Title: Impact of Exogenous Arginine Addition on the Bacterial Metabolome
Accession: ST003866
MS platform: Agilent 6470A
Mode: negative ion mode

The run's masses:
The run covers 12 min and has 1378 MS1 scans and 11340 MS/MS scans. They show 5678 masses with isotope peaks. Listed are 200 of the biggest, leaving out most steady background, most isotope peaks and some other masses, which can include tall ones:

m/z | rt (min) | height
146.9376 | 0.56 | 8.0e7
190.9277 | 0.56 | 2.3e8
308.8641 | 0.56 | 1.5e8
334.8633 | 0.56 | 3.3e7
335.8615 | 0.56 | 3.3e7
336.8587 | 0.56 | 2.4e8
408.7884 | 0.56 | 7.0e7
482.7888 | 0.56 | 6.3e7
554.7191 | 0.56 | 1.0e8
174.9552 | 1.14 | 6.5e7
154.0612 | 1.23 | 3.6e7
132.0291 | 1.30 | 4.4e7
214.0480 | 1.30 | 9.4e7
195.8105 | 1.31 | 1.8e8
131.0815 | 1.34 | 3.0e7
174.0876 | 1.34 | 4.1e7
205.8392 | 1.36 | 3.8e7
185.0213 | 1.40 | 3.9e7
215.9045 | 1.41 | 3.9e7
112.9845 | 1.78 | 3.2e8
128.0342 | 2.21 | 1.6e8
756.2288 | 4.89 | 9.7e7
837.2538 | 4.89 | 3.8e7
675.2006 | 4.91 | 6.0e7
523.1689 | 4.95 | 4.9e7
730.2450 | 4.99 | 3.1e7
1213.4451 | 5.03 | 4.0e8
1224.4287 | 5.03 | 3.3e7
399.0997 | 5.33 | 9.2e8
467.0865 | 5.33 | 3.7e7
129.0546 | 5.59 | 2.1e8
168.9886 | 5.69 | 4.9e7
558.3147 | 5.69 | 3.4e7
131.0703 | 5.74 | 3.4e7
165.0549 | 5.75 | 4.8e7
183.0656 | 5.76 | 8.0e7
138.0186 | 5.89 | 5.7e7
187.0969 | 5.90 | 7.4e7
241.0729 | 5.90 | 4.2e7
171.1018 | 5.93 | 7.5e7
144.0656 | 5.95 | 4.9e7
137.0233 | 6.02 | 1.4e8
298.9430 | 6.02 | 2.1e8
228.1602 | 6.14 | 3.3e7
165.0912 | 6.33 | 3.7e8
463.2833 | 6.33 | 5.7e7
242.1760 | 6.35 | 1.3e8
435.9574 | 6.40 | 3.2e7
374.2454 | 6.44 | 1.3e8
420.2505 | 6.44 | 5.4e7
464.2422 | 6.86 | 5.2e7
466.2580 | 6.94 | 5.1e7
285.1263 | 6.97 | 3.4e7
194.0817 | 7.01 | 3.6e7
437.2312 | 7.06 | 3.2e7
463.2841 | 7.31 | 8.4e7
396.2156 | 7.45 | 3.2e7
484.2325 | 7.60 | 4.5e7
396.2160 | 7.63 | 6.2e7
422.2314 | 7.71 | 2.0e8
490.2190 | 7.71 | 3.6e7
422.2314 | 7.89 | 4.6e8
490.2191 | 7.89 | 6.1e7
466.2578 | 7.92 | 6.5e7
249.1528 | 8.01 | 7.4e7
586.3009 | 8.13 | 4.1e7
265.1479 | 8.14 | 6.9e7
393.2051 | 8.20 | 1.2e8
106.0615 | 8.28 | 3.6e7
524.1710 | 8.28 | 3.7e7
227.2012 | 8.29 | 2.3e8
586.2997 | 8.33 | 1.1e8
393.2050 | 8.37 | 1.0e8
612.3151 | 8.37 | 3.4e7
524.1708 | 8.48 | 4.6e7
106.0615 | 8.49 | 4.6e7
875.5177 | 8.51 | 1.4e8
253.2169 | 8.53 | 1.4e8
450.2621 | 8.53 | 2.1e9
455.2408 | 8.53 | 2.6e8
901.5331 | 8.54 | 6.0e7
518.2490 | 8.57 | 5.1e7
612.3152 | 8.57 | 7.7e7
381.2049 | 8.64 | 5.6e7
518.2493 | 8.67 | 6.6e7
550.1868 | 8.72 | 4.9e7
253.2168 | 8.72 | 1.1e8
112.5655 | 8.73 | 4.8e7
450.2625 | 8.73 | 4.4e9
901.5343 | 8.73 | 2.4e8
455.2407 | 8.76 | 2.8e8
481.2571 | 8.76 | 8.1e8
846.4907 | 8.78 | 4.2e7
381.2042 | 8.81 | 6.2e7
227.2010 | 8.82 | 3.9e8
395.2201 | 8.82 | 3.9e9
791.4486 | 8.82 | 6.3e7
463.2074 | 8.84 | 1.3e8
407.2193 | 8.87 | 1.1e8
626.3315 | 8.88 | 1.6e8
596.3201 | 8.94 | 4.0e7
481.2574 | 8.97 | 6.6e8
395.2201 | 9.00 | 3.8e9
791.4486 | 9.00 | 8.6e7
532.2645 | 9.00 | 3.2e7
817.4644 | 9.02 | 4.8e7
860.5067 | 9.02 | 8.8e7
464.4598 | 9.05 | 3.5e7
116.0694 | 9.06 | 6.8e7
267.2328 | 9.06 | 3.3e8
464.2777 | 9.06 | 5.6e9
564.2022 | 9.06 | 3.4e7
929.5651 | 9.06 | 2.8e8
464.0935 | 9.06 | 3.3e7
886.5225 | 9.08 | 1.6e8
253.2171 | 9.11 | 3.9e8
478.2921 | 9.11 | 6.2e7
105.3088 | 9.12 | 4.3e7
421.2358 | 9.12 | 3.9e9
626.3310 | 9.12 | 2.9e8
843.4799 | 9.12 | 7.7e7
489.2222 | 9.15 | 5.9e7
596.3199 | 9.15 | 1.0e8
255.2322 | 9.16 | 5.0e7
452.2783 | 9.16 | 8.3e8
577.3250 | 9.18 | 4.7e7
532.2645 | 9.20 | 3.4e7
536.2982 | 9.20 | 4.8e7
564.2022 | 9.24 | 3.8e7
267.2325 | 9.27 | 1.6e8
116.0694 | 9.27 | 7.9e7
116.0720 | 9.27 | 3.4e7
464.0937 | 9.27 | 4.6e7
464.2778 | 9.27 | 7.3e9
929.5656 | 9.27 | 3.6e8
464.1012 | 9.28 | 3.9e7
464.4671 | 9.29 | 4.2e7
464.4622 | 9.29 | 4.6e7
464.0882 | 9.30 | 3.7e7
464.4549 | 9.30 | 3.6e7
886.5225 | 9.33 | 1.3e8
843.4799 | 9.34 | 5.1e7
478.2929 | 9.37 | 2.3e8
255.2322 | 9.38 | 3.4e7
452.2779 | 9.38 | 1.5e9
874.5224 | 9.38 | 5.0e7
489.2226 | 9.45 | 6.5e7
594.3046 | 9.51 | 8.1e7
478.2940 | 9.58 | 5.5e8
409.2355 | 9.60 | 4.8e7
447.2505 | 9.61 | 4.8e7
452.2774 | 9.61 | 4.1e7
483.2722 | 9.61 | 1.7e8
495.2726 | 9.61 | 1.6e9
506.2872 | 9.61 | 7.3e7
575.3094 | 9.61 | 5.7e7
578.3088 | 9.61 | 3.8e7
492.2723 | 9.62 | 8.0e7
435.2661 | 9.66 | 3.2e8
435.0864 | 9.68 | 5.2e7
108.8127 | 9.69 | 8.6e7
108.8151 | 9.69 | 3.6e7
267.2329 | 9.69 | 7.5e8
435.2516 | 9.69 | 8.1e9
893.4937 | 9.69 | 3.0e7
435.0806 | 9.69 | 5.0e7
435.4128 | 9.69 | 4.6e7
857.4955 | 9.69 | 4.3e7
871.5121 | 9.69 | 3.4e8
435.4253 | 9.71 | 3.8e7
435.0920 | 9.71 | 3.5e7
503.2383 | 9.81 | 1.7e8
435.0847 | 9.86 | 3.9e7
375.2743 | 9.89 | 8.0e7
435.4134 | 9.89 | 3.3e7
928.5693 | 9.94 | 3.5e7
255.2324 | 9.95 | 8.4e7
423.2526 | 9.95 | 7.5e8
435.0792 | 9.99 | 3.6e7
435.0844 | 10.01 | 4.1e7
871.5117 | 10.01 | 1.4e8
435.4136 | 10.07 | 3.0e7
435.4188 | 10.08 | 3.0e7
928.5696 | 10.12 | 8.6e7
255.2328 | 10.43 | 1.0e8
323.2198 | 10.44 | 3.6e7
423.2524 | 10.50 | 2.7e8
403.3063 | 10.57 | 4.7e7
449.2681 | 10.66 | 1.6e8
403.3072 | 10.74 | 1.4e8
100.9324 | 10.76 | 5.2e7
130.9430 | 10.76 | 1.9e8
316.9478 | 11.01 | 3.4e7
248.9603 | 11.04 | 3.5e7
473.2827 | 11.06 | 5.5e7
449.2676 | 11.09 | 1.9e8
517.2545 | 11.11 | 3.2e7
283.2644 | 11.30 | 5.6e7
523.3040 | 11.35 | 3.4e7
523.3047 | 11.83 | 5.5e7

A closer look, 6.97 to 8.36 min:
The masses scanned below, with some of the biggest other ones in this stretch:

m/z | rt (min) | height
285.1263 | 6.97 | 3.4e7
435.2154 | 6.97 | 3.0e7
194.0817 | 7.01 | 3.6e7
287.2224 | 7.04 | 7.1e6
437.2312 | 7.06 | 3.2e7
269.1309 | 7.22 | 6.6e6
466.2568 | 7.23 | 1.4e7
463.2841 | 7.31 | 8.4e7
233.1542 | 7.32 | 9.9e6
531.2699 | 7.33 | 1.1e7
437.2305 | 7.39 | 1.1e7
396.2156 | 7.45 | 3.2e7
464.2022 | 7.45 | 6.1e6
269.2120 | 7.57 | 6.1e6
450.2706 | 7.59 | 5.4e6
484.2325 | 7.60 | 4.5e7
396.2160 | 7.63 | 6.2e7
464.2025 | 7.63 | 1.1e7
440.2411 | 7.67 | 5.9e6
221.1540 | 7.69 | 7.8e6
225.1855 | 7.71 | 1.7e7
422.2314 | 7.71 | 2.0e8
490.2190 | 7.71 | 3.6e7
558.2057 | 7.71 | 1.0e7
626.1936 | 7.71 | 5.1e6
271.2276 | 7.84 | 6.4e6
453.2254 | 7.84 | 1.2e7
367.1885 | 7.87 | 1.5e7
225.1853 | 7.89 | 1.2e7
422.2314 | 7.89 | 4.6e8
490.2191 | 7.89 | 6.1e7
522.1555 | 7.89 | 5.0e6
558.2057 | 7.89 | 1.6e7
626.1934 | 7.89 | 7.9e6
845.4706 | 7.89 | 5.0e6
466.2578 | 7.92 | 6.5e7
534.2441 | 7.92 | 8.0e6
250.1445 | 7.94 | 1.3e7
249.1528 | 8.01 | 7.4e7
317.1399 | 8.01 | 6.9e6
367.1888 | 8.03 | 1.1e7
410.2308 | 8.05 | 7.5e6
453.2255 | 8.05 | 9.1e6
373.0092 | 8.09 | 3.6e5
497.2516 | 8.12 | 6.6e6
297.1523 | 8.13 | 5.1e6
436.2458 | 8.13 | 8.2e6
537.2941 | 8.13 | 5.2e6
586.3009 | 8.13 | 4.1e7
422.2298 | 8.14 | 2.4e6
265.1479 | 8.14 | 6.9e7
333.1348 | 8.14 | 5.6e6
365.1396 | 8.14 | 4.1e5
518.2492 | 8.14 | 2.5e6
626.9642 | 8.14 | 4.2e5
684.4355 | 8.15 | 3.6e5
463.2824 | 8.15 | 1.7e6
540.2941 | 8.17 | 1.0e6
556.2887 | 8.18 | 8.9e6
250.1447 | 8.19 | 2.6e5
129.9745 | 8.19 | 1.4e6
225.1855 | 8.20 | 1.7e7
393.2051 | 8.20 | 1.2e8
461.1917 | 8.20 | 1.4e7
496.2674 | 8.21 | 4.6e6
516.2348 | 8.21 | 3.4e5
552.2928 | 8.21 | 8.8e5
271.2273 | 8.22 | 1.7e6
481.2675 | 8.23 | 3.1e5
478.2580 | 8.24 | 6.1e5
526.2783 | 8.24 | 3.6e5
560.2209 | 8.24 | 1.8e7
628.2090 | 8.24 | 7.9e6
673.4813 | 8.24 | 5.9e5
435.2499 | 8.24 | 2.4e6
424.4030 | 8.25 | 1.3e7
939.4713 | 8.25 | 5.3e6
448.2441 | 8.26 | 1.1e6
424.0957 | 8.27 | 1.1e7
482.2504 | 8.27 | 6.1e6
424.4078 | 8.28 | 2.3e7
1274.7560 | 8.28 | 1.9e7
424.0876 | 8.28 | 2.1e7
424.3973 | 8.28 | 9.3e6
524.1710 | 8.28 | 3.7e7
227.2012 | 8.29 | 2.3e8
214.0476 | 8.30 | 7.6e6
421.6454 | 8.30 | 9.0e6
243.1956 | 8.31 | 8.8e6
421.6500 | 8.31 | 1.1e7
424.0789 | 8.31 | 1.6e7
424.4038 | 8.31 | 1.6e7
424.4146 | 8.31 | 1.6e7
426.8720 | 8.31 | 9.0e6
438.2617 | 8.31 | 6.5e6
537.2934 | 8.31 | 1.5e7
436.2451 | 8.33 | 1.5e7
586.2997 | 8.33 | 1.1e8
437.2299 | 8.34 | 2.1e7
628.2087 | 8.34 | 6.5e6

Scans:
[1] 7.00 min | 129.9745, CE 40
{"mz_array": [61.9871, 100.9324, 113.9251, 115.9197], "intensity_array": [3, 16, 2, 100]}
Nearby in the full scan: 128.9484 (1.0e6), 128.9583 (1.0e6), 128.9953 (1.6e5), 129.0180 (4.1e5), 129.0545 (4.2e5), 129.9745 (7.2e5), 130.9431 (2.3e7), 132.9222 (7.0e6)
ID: Likely inorganic or metal-containing ion.

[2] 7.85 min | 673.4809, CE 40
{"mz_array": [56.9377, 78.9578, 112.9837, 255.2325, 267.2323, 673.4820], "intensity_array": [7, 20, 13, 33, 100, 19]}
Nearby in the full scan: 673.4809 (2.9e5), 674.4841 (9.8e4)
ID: C37H70O8P-; most likely C37H71O8P as [M-H]-. No structure assigned. Likely class: Glycerophospholipids.
Structure candidates for C37H71O8P [M-H]-, most likely first: CCCCCCCC=CCCCCCCCC(=O)OC(COC(=O)CCCCCCCCCCCCCCC)COP(=O)(O)OC (0.16) | not listed (0.84)
Peaks: 673.4820 = C37H70O8P- precursor | 267.2323 = C17H31O2- | 255.2325 = C16H31O2- | 78.9578 = O3P-

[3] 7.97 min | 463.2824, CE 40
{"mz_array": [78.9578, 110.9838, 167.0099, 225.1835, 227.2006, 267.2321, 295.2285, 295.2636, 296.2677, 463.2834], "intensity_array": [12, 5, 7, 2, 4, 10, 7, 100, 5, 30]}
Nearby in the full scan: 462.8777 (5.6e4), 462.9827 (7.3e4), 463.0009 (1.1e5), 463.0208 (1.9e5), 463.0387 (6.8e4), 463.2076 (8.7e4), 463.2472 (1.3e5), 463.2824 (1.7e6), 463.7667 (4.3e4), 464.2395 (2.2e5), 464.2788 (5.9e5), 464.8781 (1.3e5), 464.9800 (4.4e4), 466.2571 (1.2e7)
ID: C23H44O7P-; most likely C23H45O7P as [M-H]-. No structure assigned. Likely class: Glycerophospholipids.
Peaks: 463.2834 = C23H44O7P- precursor | 295.2636 = C19H35O2- | 267.2321 = C17H31O2- | 227.2006 = C14H27O2- | 167.0099 = C4H8O5P- | 110.9838 = CH4O4P- | 78.9578 = O3P-

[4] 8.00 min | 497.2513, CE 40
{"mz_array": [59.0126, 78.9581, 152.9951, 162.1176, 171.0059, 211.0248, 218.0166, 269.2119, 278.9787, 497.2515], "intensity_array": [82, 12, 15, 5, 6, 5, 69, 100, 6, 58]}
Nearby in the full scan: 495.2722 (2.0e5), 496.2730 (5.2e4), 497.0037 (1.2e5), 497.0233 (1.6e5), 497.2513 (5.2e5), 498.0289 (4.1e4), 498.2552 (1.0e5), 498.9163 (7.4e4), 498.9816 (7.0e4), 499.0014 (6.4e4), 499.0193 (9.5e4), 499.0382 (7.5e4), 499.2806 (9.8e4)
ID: The ion is C22H42O10P-. Likely class: Glycerophospholipids.
Peaks: 497.2515 = C22H42O10P- precursor | 269.2119 = C16H29O3- | 211.0248 = C9H7O6- | 171.0059 = C3H8O6P- | 152.9951 = C3H6O5P- | 78.9581 = O3P- | 59.0126 = C2H3O2-

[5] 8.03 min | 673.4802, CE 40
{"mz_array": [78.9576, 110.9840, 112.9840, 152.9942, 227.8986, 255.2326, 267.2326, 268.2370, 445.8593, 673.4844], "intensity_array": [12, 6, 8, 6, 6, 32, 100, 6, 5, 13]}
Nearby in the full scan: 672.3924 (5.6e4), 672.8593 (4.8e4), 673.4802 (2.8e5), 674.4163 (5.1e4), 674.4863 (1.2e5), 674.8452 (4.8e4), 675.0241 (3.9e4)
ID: C37H70O8P-; most likely C37H71O8P as [M-H]-. No structure assigned.
Structure candidates for C37H71O8P [M-H]-, most likely first: CCCCCCCC=CCCCCCCCC(=O)OC(COC(=O)CCCCCCCCCCCCCCC)COP(=O)(O)OC (0.16) | not listed (0.84)
Peaks: 673.4844 = C37H70O8P- precursor | 267.2326 = C17H31O2- | 255.2326 = C16H31O2- | 152.9942 = C3H6O5P- | 110.9840 = CH4O4P- | 78.9576 = O3P-

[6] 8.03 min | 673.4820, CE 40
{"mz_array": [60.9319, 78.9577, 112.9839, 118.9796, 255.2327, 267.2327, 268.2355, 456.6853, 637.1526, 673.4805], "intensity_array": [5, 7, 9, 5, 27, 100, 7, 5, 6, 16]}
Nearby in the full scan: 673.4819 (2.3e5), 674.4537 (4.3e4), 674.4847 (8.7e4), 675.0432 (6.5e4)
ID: C37H70O8P-; most likely C37H71O8P as [M-H]-. No structure assigned. Likely class: Glycerophospholipids.
Structure candidates for C37H71O8P [M-H]-, most likely first: CCCCCCCC=CCCCCCCCC(=O)OC(COC(=O)CCCCCCCCCCCCCCC)COP(=O)(O)OC (0.16) | not listed (0.84)
Peaks: 673.4805 = C37H70O8P- precursor | 267.2327 = C17H31O2- | 255.2327 = C16H31O2- | 78.9577 = O3P-

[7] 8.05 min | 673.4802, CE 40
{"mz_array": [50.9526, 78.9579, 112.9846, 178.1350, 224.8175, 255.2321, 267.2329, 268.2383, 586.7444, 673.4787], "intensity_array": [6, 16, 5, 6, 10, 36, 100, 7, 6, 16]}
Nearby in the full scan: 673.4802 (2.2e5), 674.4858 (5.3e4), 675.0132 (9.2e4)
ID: C37H70O8P-; most likely C37H71O8P as [M-H]-. No structure assigned.
Structure candidates for C37H71O8P [M-H]-, most likely first: CCCCCCCC=CCCCCCCCC(=O)OC(COC(=O)CCCCCCCCCCCCCCC)COP(=O)(O)OC (0.16) | not listed (0.84)
Peaks: 673.4787 = C37H70O8P- precursor | 267.2329 = C17H31O2- | 255.2321 = C16H31O2- | 78.9579 = O3P-

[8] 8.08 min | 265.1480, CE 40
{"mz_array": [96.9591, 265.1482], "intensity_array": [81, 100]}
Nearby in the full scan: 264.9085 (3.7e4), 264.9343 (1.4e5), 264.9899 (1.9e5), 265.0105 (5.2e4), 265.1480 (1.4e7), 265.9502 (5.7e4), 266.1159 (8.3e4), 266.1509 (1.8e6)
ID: C12H25O4S-; most likely C12H26O4S as [M-H]-. No structure assigned. Likely class: Organic sulfuric acids and derivatives.
Structure candidates for C12H26O4S [M-H]-, most likely first: Dodecyl sulfate, CCCCCCCCCCCCOS(=O)(=O)O (0.26) | dodecan-6-yl hydrogen sulfate, CCCCCCC(CCCCC)OS(=O)(=O)O (0.06) | dodecan-5-yl hydrogen sulfate, CCCCCCCC(CCCC)OS(=O)(=O)O (0.05) | 4-methylundecyl hydrogen sulfate, CCCCCCCC(C)CCCOS(=O)(=O)O (0.05) | 5-methylundecyl hydrogen sulfate, CCCCCCC(C)CCCCOS(=O)(=O)O (0.05) | not listed (0.53)
Peaks: 265.1482 = C12H25O4S- precursor | 96.9591 = HO4S-

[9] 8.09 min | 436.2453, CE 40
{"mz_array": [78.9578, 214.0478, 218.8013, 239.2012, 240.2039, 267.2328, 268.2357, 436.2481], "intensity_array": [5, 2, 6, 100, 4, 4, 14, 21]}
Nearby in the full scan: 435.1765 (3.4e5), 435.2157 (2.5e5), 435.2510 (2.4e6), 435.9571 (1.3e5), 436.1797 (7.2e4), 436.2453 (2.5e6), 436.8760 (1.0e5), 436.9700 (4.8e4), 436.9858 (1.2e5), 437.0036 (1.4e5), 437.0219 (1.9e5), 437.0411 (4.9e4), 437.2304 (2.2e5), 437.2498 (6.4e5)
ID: Level 3: LPE 15:1 | C20H40NO7P | [M-H]-. The chain is known only by its carbons and double bonds.
Peaks: 436.2481 = C20H39NO7P- precursor | 239.2012 = C15H27O2- | 78.9578 = O3P-

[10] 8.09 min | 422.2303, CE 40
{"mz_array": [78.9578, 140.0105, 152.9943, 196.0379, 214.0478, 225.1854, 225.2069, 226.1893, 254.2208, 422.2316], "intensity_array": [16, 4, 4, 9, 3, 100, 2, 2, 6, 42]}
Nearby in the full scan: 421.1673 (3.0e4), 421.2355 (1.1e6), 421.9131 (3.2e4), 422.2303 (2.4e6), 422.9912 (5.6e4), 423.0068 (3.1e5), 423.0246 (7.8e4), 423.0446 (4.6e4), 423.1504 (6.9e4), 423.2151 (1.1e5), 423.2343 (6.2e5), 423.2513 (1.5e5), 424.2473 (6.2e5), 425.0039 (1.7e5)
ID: [M-H]- of LPE 14:1, C19H38NO7P (rule-based lipid annotation).
Peaks: 422.2316 = C19H37NO7P- precursor | 225.1854 = C14H25O2- | 196.0379 = C5H11NO5P- | 78.9578 = O3P-

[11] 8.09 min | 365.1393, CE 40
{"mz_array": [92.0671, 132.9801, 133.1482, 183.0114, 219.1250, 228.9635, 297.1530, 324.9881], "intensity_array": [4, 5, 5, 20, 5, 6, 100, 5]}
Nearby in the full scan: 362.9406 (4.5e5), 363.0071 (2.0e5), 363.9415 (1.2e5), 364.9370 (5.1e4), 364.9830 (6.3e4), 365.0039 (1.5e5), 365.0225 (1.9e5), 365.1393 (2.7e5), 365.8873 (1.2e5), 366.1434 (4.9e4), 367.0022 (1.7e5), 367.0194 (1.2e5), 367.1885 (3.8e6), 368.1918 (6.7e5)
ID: The ion is C17H26NaO5S-. Likely class: Benzene and substituted derivatives. Another ion of the same compound would help confirm this.
Peaks: 297.1530 = C16H25O3S- (loss of CHNaO2) | 183.0114 = C8H7O3S-

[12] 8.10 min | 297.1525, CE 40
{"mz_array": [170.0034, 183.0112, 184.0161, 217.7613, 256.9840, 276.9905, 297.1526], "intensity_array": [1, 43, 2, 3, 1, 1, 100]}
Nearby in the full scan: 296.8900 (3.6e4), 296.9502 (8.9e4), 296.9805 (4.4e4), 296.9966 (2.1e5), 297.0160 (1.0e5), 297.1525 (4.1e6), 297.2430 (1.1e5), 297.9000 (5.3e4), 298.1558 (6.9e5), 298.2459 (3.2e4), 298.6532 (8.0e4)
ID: The ion is C16H25O3S-. Likely class: Benzene and substituted derivatives.
Peaks: 297.1526 = C16H25O3S- precursor | 183.0112 = C8H7O3S-

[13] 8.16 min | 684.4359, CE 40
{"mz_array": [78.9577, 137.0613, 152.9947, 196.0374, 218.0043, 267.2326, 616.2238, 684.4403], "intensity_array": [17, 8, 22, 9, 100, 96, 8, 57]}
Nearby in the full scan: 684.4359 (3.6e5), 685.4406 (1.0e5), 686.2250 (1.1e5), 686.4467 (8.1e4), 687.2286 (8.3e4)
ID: Ranked ion formulas (unconfirmed): C33H68NO9P2-, score 0.58. Assuming C33H68NO9P2-: assigned product ions: 267.2326 C17H31O2-, 196.0374 C5H11NO5P-, 152.9947 C3H6O5P-, 78.9577 O3P-. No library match.

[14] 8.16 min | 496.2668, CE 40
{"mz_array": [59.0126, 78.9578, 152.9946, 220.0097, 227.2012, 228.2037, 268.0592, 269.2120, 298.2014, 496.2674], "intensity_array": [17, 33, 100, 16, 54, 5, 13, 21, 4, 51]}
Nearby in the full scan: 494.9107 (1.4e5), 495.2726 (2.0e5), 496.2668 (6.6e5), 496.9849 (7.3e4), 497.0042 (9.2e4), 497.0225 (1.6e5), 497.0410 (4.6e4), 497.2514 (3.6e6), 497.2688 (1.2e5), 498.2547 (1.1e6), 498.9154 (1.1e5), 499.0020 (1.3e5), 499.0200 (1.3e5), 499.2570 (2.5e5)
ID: The ion is C22H43NO9P-.
Peaks: 496.2674 = C22H43NO9P- precursor | 269.2120 = C16H29O3- | 227.2012 = C14H27O2- | 152.9946 = C3H6O5P- | 78.9578 = O3P- | 59.0126 = C2H3O2-

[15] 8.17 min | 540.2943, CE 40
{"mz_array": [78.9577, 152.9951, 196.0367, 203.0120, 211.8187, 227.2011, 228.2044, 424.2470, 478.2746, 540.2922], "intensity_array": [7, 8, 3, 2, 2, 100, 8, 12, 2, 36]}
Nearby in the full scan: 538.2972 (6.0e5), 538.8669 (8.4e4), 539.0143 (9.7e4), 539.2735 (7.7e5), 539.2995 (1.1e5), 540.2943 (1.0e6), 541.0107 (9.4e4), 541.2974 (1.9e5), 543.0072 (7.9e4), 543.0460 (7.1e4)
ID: C24H47NO10P-; most likely C24H48NO10P as [M-H]-. No structure assigned.
Peaks: 540.2922 = C24H47NO10P- precursor | 424.2470 = C19H39NO7P- | 227.2011 = C14H27O2- | 152.9951 = C3H6O5P- | 78.9577 = O3P-

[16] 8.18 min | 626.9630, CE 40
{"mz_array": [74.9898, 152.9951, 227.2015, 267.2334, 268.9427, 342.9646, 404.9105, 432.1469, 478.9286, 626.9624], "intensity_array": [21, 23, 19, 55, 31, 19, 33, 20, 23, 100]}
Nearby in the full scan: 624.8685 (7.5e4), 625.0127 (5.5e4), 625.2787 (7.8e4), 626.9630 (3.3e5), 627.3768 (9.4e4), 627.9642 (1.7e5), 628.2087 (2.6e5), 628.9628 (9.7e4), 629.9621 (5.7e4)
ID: Likely inorganic or metal-containing ion. This scan alone may not settle the call.

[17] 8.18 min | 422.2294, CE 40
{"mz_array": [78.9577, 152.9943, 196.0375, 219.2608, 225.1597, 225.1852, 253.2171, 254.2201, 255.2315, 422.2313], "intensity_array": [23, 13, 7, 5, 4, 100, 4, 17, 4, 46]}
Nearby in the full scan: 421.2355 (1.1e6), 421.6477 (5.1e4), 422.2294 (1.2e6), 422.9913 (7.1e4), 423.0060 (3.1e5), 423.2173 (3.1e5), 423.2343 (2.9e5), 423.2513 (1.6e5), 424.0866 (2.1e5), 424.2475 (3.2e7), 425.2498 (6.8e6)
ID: LPE 14:1, C19H38NO7P, [M-H]-; lysophosphatidylethanolamine by its class-specific fragments.
Peaks: 422.2313 = C19H37NO7P- precursor | 225.1852 = C14H25O2- | 196.0375 = C5H11NO5P- | 152.9943 = C3H6O5P- | 78.9577 = O3P-

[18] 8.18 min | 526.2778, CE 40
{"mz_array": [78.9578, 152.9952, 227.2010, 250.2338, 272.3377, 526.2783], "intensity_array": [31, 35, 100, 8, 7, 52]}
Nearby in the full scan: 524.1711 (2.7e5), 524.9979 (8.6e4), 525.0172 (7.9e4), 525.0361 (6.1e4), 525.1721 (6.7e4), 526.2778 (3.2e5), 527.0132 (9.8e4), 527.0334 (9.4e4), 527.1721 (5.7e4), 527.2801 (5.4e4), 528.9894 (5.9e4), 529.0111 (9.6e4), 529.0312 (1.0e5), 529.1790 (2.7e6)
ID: Tentative composition C23H45NO10P-.
Peaks: 526.2783 = C23H45NO10P- precursor | 227.2010 = C14H27O2- | 152.9952 = C3H6O5P- | 78.9578 = O3P-

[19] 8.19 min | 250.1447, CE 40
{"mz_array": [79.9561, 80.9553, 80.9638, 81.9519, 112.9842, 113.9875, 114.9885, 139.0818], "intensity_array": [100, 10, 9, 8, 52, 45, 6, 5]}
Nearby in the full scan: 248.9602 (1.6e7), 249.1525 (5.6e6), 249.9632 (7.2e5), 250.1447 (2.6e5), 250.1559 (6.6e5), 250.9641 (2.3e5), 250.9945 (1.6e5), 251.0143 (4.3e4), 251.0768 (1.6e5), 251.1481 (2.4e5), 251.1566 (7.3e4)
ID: Likely inorganic or metal-containing ion. The spectrum may be mixed.

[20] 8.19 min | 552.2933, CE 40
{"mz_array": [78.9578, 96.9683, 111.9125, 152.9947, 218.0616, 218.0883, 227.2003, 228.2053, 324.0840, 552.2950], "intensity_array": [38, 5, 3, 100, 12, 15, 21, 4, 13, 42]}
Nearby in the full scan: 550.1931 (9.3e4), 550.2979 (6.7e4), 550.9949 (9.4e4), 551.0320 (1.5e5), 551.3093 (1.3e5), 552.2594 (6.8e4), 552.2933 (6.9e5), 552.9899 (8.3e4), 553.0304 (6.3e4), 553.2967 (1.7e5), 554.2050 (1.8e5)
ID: The ion is C25H47NO10P-. Likely class: Glycerophospholipids.
Peaks: 552.2950 = C25H47NO10P- precursor | 324.0840 = C11H19NO8P- | 227.2003 = C14H27O2- | 152.9947 = C3H6O5P- | 96.9683 = H2O4P- | 78.9578 = O3P-

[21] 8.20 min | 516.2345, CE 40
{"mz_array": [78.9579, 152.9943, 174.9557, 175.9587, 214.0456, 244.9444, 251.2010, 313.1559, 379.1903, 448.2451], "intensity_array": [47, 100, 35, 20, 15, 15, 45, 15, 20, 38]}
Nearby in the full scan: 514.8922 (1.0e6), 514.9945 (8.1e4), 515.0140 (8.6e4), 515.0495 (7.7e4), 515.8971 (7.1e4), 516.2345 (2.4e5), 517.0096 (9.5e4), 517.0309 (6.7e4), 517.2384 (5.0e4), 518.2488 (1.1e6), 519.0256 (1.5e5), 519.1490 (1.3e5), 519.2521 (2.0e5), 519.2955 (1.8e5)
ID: A weak lead: LPE 16:2, C21H40NO7P, [M-H+HCOONa]-. Another ion of the same compound would help confirm this.
Peaks: 448.2451 = C21H39NO7P- (loss of CHNaO2) | 313.1559 = C16H26O4P- | 251.2010 = C16H27O2- | 244.9444 = C5H3NaO8P- | 78.9579 = O3P-

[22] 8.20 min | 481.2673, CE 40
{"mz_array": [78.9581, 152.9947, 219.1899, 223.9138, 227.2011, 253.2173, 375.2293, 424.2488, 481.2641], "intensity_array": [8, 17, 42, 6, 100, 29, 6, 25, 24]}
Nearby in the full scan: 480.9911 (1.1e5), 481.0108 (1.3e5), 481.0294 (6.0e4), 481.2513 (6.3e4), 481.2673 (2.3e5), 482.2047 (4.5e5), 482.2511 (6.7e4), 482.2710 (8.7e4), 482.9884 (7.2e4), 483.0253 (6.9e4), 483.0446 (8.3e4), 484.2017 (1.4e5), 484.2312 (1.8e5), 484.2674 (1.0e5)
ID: C21H42N2O8P-; most likely C21H43N2O8P as [M-H]-. No structure assigned. The spectrum may be mixed.
Structure candidates for C21H43N2O8P [M-H]-, most likely first: CCCCCCCCCCCCCC(=O)OCC(COP(=O)(O)OCCN)OC(=O)NC (in silico) (0.13) | CCCCCCCCCCCCCC(=O)OCC(COP(=O)(O)OCCN)OC(=O)CN (in silico) (0.07) | not listed (0.80)
Peaks: 481.2641 = C21H42N2O8P- precursor | 375.2293 = C19H36O5P- | 253.2173 = C16H29O2- | 227.2011 = C14H27O2- | 152.9947 = C3H6O5P- | 78.9581 = O3P-

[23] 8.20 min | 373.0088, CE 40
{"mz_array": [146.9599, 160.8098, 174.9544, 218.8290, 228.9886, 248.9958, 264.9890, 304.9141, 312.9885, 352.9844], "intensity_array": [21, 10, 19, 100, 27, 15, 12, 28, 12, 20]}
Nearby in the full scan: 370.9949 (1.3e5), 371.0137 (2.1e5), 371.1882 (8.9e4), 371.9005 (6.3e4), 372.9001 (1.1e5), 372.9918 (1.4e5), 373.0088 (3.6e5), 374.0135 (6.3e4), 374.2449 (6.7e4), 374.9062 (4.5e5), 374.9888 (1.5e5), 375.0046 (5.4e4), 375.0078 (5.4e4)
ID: Likely inorganic or metal-containing ion.

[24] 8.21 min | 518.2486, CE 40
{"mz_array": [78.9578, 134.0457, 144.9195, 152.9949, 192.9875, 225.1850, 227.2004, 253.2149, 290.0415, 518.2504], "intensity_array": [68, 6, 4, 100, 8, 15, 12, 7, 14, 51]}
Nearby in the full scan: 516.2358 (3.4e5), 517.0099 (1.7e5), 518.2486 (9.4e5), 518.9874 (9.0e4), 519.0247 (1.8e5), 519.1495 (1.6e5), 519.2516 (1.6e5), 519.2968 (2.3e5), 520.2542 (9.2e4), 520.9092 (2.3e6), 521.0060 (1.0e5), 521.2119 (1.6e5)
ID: Elutes with scan 9, and the two masses fit one molecule, C20H40NO7P, as [M-H]- there and [M-H+CH3COONa]- here. Without that clue: A weak lead: LPS 16:0, C22H44NO9P, [M+Na-2H]-. Another ion of the same compound would help confirm this.
Peaks: 518.2504 = C22H42NNaO9P- precursor | 227.2004 = C14H27O2- | 225.1850 = C14H25O2- | 192.9875 = C3H7NaO6P- | 134.0457 = C4H8NO4- | 78.9578 = O3P-

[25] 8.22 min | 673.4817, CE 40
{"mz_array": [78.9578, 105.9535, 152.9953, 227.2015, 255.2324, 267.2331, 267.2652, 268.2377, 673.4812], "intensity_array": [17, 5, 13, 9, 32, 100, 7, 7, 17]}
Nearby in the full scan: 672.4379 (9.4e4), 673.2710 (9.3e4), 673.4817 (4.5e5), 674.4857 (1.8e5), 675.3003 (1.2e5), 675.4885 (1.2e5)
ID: C37H70O8P-; most likely C37H71O8P as [M-H]-. No structure assigned.
Structure candidates for C37H71O8P [M-H]-, most likely first: CCCCCCCC=CCCCCCCCC(=O)OC(COC(=O)CCCCCCCCCCCCCCC)COP(=O)(O)OC (0.16) | not listed (0.84)
Peaks: 673.4812 = C37H70O8P- precursor | 267.2331 = C17H31O2- | 255.2324 = C16H31O2- | 227.2015 = C14H27O2- | 152.9953 = C3H6O5P- | 78.9578 = O3P-

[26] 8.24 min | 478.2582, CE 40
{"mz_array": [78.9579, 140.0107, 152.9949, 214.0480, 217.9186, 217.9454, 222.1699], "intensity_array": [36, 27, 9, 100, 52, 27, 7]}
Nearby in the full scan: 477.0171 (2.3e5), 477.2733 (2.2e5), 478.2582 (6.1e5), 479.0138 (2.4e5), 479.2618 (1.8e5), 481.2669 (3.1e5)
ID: Tentative composition C22H41NO8P-. Another ion of the same compound would help confirm this.
Peaks: 222.1699 = C10H24NO4- | 214.0480 = C5H13NO6P- | 152.9949 = C3H6O5P- | 140.0107 = C2H7NO4P- | 78.9579 = O3P-

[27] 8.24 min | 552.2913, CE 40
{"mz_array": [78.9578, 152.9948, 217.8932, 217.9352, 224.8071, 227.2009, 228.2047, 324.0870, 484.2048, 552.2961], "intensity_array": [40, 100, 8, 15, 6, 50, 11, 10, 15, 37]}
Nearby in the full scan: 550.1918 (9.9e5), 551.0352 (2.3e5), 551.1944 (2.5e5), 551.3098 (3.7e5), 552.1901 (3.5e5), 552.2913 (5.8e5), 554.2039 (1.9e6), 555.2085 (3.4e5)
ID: Likely the lipid PS 19:0 (C25H48NO10P, [M-H]-).
Peaks: 552.2961 = C25H47NO10P- precursor | 227.2009 = C14H27O2- | 152.9948 = C3H6O5P- | 78.9578 = O3P-

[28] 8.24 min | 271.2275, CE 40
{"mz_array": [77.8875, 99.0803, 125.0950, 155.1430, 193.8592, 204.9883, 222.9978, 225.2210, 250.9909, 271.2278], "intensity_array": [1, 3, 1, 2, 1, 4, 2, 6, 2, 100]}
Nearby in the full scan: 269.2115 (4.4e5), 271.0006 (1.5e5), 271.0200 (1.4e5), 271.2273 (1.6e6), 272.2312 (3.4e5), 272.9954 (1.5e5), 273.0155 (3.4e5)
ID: The ion is C16H31O3-.

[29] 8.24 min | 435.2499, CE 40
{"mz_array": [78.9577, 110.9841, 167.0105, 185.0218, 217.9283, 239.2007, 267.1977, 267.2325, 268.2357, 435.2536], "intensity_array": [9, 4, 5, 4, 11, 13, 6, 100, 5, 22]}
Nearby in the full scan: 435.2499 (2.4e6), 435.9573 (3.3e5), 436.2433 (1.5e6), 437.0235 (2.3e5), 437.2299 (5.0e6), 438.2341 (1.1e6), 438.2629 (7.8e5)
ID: [M-H]- of LPA 18:1, C21H41O7P.
Peaks: 435.2536 = C21H40O7P- precursor | 267.2325 = C17H31O2- | 239.2007 = C15H27O2- | 167.0105 = C4H8O5P- | 110.9841 = CH4O4P- | 78.9577 = O3P-

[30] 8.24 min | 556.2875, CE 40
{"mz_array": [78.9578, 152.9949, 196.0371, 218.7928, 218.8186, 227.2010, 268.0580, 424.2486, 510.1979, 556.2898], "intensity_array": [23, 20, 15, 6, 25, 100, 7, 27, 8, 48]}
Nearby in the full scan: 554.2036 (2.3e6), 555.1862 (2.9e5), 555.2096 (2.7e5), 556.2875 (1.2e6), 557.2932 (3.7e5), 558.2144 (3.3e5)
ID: A weak lead: LPS 16:0, C22H44NO9P, [M+CH3COO]-. Another ion of the same compound would help confirm this.
Peaks: 556.2898 = C24H47NO11P- precursor | 268.0580 = C8H15NO7P- | 227.2010 = C14H27O2- | 196.0371 = C5H11NO5P- | 152.9949 = C3H6O5P- | 78.9578 = O3P-

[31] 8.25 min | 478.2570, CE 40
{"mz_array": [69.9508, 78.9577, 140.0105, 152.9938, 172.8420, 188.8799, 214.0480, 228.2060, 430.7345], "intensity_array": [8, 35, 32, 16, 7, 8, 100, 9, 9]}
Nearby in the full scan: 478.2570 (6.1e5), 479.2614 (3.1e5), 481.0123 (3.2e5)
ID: The ion is C22H41NO8P-. Another ion of the same compound would help confirm this.
Peaks: 214.0480 = C5H13NO6P- | 140.0105 = C2H7NO4P- | 78.9577 = O3P-

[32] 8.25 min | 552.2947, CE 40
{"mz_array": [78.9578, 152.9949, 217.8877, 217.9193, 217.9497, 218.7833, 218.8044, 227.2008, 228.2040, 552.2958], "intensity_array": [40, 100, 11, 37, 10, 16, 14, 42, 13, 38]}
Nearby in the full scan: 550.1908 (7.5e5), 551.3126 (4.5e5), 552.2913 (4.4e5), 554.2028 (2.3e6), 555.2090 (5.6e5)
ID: Tentative composition C25H47NO10P-. Another ion of the same compound would help confirm this.
Peaks: 552.2958 = C25H47NO10P- precursor | 227.2008 = C14H27O2- | 152.9949 = C3H6O5P- | 78.9578 = O3P-

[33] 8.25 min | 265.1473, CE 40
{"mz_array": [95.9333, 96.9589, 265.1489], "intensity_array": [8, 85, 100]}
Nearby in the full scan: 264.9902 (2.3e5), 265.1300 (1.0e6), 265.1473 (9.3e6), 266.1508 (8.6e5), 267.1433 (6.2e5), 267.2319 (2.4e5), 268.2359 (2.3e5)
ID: Ranked ion formulas (unconfirmed): C12H25O4S-, score 0.74. The first would be C12H26O4S as [M-H]-. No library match.

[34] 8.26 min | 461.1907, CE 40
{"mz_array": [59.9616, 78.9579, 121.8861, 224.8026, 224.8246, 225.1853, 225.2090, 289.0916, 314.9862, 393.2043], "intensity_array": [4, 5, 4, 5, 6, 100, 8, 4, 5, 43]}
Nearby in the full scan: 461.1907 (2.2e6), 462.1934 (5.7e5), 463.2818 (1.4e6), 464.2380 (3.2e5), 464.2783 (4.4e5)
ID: C19H35NaO9P-; most likely C18H35O7P as [M-H+HCOONa]-. No structure assigned. Another ion of the same compound would help confirm this.
Peaks: 393.2043 = C18H34O7P- (loss of CHNaO2) | 225.1853 = C14H25O2- | 78.9579 = O3P-

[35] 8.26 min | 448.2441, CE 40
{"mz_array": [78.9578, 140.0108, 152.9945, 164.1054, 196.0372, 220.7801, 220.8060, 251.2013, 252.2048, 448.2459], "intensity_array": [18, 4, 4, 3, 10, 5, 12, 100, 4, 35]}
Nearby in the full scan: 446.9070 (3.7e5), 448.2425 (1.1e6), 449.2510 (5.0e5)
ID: [M-H]- of LPE 16:2, C21H40NO7P (rule-based lipid annotation).
Peaks: 448.2459 = C21H39NO7P- precursor | 251.2013 = C16H27O2- | 196.0372 = C5H11NO5P- | 140.0108 = C2H7NO4P- | 78.9578 = O3P-

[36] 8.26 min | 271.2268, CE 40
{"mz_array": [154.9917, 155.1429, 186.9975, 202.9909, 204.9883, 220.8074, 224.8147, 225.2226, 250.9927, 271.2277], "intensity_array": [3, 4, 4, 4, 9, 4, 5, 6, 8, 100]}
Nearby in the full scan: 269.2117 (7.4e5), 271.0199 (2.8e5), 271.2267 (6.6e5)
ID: The ion is C16H31O3-. This scan alone may not settle the call.

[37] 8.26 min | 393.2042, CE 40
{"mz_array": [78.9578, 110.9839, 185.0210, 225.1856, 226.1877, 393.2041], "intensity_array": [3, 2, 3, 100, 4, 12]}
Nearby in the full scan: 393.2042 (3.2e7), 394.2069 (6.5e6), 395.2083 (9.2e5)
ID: Elutes with scan 34, and together they fit one molecule, C18H35O7P, as [M-H+HCOONa]- there and [M-H]- here. That would make the ion C18H34O7P-.
Structure candidates for C18H35O7P [M-H]-, most likely first: CCCCC=CCCCCCCCC(=O)OCC(O)COP(=O)(O)OC (in silico) (0.11) | CCCCC=CCCCCCCCC(=O)OC(CO)COP(=O)(O)OC (in silico) (0.07) | not listed (0.82)
Peaks: 393.2041 = C18H34O7P- precursor | 225.1856 = C14H25O2-

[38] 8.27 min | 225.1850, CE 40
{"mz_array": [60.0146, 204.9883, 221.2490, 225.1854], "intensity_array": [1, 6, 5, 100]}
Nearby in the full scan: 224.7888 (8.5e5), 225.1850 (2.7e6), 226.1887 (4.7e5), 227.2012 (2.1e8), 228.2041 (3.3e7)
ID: Elutes with scan 34, which has this ion among its fragments, so it may be a piece formed before the scan. Without that clue: Tentative composition C14H25O2-. This scan alone may not settle the call.

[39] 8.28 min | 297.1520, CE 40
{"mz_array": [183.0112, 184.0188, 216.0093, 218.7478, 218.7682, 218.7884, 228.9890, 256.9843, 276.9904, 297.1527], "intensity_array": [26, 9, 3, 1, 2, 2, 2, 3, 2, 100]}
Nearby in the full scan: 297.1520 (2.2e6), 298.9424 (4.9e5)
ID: C16H25O3S-; most likely C16H26O3S as [M-H]-. No structure assigned. Likely class: Benzene and substituted derivatives. This scan alone may not settle the call.
Structure candidates for C16H26O3S [M-H]-, most likely first: 4-decan-3-ylbenzenesulfonic acid, CCCCCCCC(CC)c1ccc(S(=O)(=O)O)cc1 (0.17) | 4-decan-2-ylbenzenesulfonic acid, CCCCCCCCC(C)c1ccc(S(=O)(=O)O)cc1 (0.06) | 4-decylbenzenesulfonic acid, CCCCCCCCCCc1ccc(S(=O)(=O)O)cc1 (0.04) | 4-decan-5-ylbenzenesulfonic acid, CCCCCC(CCCC)c1ccc(S(=O)(=O)O)cc1 (0.04) | C10-LAS, CCCCCCC(CCC)c1ccc(S(=O)(=O)O)cc1 (0.03) | not listed (0.66)
Peaks: 297.1527 = C16H25O3S- precursor | 184.0188 = C8H8O3S-• | 183.0112 = C8H7O3S-

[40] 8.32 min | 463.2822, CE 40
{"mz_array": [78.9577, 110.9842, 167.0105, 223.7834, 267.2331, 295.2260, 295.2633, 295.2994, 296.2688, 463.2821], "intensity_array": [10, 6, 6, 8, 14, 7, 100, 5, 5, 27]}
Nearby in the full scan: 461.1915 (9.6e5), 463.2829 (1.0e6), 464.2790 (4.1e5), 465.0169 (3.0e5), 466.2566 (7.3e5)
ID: C23H44O7P-; most likely C23H45O7P as [M-H]-. No structure assigned. Likely class: Glycerophospholipids.
Peaks: 463.2821 = C23H44O7P- precursor | 295.2994 = C20H39O- | 295.2633 = C19H35O2- | 295.2260 = C18H31O3- | 267.2331 = C17H31O2- | 167.0105 = C4H8O5P- | 110.9842 = CH4O4P- | 78.9577 = O3P-

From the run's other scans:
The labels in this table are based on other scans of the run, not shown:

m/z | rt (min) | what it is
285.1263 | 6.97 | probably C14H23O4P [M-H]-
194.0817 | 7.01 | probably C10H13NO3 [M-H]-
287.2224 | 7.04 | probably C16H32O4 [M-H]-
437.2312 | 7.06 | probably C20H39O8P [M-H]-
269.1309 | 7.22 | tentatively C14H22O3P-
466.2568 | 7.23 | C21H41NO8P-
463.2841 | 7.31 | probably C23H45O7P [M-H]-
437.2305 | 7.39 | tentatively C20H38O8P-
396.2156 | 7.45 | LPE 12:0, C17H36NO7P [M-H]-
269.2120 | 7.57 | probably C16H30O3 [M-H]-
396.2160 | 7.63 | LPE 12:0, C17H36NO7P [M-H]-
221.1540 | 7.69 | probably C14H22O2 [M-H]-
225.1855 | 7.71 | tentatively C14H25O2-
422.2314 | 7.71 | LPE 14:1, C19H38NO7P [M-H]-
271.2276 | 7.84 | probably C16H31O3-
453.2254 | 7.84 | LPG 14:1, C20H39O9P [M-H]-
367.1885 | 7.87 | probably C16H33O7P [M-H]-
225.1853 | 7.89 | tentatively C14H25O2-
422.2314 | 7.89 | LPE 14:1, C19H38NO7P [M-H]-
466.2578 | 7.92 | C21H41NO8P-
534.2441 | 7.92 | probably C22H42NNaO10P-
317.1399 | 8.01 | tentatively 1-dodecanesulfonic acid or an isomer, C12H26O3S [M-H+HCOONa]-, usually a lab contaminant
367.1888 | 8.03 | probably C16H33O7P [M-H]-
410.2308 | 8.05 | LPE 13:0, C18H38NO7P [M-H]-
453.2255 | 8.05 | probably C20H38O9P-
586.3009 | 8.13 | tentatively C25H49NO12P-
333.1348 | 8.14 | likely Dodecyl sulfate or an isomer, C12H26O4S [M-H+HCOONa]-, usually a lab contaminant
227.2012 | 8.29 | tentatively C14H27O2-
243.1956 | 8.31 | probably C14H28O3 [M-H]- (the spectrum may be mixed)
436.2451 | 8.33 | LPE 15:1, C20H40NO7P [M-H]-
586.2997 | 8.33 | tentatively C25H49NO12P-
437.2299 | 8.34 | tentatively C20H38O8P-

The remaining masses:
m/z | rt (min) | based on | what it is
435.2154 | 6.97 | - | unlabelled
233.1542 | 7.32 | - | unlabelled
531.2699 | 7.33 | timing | probably [M-H+HCOONa]- of the molecule that gives 463.2841 (C23H45O7P)
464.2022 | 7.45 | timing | probably [M-H+HCOONa]- of the molecule that gives 396.2156 (LPE 12:0)
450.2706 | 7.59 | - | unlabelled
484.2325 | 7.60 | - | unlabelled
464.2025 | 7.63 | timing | probably [M-H+HCOONa]- of the molecule that gives 396.2160 (LPE 12:0)
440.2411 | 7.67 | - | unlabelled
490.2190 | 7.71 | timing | probably [M-H+HCOONa]- of the molecule that gives 422.2314 (LPE 14:1)
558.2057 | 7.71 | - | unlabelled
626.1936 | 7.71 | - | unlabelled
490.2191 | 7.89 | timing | probably [M-H+HCOONa]- of the molecule that gives 422.2314 (LPE 14:1)
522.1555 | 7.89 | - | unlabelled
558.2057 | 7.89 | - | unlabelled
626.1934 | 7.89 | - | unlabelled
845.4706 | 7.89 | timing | probably [2M-H]- of the molecule that gives 422.2314 (LPE 14:1)
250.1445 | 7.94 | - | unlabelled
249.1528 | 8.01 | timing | probably [M-H]- of the molecule that gives 317.1399 (tentatively 1-dodecanesulfonic acid or an isomer), usually a lab contaminant
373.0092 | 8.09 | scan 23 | probably an inorganic or metal-containing ion
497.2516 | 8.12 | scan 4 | C22H42O10P-
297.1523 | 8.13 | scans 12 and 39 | probably C16H26O3S [M-H]-
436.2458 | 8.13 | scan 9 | LPE 15:1, C20H40NO7P [M-H]-
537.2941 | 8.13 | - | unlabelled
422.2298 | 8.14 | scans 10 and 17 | LPE 14:1, C19H38NO7P [M-H]-
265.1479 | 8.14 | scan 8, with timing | probably [M-H]- of the molecule that gives 333.1348 (likely Dodecyl sulfate or an isomer), usually a lab contaminant
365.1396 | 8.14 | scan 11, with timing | probably [M-H+HCOONa]- of the molecule that gives 297.1523 (C16H26O3S)
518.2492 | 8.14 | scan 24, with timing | tentatively LPS 16:0, C22H44NO9P [M+Na-2H]-, though it may just be [M-H+CH3COONa]- of the molecule that gives 436.2458 (LPE 15:1)
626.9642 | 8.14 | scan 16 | probably an inorganic or metal-containing ion
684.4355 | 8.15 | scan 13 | unlabelled
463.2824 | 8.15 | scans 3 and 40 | probably C23H45O7P [M-H]-
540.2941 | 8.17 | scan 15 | probably C24H48NO10P [M-H]-
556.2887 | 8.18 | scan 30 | tentatively LPS 16:0, C22H44NO9P [M+CH3COO]-
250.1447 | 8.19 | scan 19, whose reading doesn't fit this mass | unlabelled
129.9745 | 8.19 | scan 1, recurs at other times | probably an inorganic or metal-containing ion (perhaps background, or a peak's tail)
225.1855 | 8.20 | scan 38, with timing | C14H25O2-, probably an in-source fragment of the molecule that gives 393.2051 (C18H35O7P)
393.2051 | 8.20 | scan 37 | probably C18H35O7P [M-H]-
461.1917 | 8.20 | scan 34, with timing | probably [M-H+HCOONa]- of the molecule that gives 393.2051 (C18H35O7P)
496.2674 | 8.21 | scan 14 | C22H43NO9P-
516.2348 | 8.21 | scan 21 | tentatively LPE 16:2, C21H40NO7P [M-H+HCOONa]-
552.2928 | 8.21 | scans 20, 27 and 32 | likely PS 19:0, C25H48NO10P [M-H]-
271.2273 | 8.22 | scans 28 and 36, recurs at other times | probably C16H31O3- (perhaps background, or a peak's tail)
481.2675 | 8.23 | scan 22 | probably C21H43N2O8P [M-H]- (the spectrum may be mixed)
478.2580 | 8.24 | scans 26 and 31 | tentatively C22H41NO8P-
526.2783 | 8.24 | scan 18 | tentatively C23H45NO10P-
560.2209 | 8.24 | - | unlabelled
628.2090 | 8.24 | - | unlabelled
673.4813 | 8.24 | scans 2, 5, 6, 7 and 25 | probably C37H71O8P [M-H]-
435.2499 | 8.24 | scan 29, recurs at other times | LPA 18:1, C21H41O7P [M-H]- (perhaps background, or a peak's tail)
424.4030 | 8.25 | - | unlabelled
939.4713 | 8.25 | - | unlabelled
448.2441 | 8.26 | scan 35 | LPE 16:2, C21H40NO7P [M-H]-
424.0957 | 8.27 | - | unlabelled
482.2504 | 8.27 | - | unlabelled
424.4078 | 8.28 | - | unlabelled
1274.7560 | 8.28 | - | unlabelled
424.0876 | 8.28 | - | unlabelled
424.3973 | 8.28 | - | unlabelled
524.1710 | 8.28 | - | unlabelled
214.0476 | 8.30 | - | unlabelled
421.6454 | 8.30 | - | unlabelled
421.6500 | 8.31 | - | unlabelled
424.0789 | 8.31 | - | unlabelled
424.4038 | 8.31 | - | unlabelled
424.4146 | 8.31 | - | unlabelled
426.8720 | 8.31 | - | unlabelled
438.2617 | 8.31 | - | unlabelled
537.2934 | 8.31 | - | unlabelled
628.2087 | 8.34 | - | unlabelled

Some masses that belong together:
- At 7.31 min, 2 masses probably come from one molecule, C23H45O7P: 463.2841 [M-H]- and 531.2699 [M-H+HCOONa]-.
- At 7.45 min, 2 masses probably come from one molecule, LPE 12:0 (C17H36NO7P): 396.2156 [M-H]- and 464.2022 [M-H+HCOONa]-.
- At 7.63 min, 2 masses probably come from one molecule, LPE 12:0 (C17H36NO7P): 396.2160 [M-H]- and 464.2025 [M-H+HCOONa]-.
- At 7.71 min, 2 masses probably come from one molecule, LPE 14:1 (C19H38NO7P): 422.2314 [M-H]- and 490.2190 [M-H+HCOONa]-.
- At 7.89 min, 3 masses probably come from one molecule, LPE 14:1 (C19H38NO7P): 422.2314 [M-H]-, 490.2191 [M-H+HCOONa]- and 845.4706 [2M-H]-.
- At 8.01 min, 2 masses probably come from one molecule, tentatively 1-dodecanesulfonic acid or an isomer (C12H26O3S), usually a lab contaminant: 317.1399 [M-H+HCOONa]- and 249.1528 [M-H]-.
- At 8.13 min, 2 masses probably come from one molecule, C16H26O3S: 297.1523 [M-H]- and 365.1396 [M-H+HCOONa]-.
- At 8.14 min, 2 masses probably come from one molecule, likely Dodecyl sulfate or an isomer (C12H26O4S), usually a lab contaminant: 333.1348 [M-H+HCOONa]- and 265.1479 [M-H]-.
- At 8.20 min, 3 masses probably come from one molecule, C18H35O7P: 393.2051 [M-H]-, 461.1917 [M-H+HCOONa]- and 225.1855 fragment.